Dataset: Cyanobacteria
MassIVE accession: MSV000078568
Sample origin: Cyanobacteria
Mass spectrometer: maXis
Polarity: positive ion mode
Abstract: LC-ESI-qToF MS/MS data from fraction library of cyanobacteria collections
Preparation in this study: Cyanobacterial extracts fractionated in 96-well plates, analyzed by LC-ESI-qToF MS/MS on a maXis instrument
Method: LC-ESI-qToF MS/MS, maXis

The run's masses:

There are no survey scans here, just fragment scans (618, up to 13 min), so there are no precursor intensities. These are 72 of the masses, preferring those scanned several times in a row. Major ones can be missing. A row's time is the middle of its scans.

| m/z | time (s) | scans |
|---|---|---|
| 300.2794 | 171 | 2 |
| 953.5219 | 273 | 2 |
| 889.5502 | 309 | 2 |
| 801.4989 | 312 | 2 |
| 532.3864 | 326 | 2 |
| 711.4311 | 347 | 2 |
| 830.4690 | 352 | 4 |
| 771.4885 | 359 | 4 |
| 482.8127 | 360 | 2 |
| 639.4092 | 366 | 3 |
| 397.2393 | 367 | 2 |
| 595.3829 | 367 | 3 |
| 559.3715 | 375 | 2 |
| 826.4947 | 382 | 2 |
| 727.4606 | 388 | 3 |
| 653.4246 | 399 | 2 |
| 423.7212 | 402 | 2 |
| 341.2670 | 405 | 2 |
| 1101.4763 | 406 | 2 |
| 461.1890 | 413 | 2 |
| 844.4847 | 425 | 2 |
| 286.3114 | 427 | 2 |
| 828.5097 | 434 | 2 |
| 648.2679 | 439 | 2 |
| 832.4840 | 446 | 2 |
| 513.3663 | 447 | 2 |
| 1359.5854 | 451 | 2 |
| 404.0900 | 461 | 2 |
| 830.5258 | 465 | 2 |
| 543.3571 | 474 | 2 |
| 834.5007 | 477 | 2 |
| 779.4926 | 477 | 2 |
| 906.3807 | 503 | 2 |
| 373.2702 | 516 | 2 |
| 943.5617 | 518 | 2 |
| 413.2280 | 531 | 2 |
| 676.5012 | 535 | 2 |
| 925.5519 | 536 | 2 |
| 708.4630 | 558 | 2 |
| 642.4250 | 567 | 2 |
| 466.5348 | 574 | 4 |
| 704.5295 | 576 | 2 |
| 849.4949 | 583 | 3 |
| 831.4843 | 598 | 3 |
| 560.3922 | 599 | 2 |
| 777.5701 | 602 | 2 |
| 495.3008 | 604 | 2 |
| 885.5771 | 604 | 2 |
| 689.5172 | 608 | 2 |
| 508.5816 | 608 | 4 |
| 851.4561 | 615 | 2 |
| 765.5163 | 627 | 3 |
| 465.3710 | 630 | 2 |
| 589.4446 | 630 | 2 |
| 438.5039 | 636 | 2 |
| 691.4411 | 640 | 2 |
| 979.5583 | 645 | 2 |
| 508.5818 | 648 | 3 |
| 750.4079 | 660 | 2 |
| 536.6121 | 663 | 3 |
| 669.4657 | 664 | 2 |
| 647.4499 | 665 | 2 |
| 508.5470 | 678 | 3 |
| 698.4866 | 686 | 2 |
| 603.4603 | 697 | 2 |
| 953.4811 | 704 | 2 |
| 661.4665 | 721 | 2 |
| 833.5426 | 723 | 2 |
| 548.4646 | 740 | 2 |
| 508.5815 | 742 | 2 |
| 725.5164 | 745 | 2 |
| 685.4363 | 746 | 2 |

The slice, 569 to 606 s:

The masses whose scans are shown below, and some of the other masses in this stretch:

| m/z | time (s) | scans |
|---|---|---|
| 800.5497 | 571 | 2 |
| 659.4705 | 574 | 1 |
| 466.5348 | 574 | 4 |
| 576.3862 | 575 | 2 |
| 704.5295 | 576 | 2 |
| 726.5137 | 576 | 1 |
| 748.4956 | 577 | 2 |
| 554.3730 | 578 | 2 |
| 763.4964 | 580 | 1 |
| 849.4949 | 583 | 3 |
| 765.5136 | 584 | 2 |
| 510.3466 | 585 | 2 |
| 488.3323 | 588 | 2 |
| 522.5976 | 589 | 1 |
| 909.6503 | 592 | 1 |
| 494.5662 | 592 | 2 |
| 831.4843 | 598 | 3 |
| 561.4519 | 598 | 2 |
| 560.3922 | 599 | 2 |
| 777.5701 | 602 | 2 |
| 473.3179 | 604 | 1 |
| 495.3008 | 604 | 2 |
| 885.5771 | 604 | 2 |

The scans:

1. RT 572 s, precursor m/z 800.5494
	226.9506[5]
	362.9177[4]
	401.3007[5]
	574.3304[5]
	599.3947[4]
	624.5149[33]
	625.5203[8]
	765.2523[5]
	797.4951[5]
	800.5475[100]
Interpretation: Precursor loses C6H8O6 to 624.5149. Tentative composition C43H78NO12+. This ion alone may not settle the call.

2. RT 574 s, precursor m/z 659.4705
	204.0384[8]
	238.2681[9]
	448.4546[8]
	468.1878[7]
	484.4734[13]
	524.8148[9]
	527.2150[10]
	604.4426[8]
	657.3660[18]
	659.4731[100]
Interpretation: The ion is C34H68NaO10+. This ion alone may not settle the call.

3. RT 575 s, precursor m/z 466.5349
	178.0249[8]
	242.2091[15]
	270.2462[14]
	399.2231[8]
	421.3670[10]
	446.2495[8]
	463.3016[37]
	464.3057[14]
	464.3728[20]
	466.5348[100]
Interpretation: Tentative composition C32H68N+. A better scan would help confirm this.

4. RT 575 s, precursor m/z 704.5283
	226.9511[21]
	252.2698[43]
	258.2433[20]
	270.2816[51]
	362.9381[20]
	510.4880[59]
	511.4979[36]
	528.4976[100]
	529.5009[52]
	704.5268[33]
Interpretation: Precursor loses C6H8O6 to 528.4976. Likely formula C38H73NO10 ([M+H]+, ion C38H74NO10+).
Ranked candidates for C38H73NO10 [M+H]+:
- Alpha-Galactouronosylceramide II, CCCCCCCCCCCCCCCC(O)C(COC1OC(C(=O)O)C(O)C(O)C1O)NC(=O)C(O)CCCCCCCCCCCC, p=0.38
- other, p=0.62

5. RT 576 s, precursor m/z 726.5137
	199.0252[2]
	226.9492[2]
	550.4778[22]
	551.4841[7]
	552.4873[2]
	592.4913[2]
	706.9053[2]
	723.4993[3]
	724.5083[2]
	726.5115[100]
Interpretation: Elutes with scan 4, and together they fit one molecule, C38H73NO10, as [M+H]+ there and [M+Na]+ here. That would make the ion C38H73NNaO10+.
Ranked candidates for C38H73NO10 [M+Na]+:
- Alpha-Galactouronosylceramide II, CCCCCCCCCCCCCCCC(O)C(COC1OC(C(=O)O)C(O)C(O)C1O)NC(=O)C(O)CCCCCCCCCCCC, p=0.38
- other, p=0.62

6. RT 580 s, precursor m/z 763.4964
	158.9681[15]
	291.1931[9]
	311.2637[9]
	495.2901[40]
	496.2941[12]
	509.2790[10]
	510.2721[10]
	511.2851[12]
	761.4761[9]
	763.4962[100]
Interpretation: Tentative composition C38H76KO12+. This ion alone may not settle the call.

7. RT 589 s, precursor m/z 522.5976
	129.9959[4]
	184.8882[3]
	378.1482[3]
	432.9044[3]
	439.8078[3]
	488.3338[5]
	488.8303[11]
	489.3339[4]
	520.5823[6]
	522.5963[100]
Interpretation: Tentative composition C36H76N+. A better scan would help confirm this.

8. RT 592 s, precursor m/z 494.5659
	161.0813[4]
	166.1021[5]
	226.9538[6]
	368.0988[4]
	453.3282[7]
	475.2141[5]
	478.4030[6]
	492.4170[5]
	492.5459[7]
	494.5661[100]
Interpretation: Tentative composition C34H72N+.

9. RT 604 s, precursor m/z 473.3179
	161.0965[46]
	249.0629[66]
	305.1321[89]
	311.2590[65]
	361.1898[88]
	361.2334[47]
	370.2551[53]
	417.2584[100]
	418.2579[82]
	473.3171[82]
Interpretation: The ion is C29H46O3P+. A better scan would help confirm this.

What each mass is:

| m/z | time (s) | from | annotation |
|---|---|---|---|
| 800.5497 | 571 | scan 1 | tentatively C43H78NO12+ |
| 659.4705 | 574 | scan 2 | probably C34H68NaO10+ |
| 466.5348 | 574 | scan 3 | tentatively C32H68N+ |
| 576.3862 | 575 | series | likely an ethoxylated polymer, one of a series with steps of C2H4O |
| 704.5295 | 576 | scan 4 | probably C38H73NO10 [M+H]+ |
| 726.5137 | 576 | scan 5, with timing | probably [M+Na]+ of the molecule that gives 704.5295 (C38H73NO10) |
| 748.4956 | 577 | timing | probably [M+2Na-H]+ of the molecule that gives 704.5295 (C38H73NO10) |
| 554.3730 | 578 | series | likely an ethoxylated polymer, one of a series with steps of C2H4O |
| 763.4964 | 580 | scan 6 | tentatively C38H76KO12+ |
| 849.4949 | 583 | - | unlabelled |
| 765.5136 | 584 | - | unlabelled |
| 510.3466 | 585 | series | likely an ethoxylated polymer, one of a series with steps of C2H4O |
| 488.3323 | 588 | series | likely an ethoxylated polymer, one of a series with steps of C2H4O |
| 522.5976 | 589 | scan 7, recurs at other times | tentatively C36H76N+ (perhaps background, or a peak's tail) |
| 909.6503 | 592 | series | likely an ethoxylated polymer, one of a series with steps of C2H4O |
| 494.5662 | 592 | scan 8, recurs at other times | tentatively C34H72N+ (perhaps background, or a peak's tail) |
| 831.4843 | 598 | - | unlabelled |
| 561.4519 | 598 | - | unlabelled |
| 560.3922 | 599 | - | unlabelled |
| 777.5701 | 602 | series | likely an ethoxylated polymer, one of a series with steps of C2H4O |
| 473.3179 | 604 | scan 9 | probably C29H46O3P+ |
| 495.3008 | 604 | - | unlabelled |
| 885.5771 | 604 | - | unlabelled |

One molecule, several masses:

- At 576 s, 3 masses probably come from one molecule, C38H73NO10: 704.5295 [M+H]+, 726.5137 [M+Na]+ and 748.4956 [M+2Na-H]+.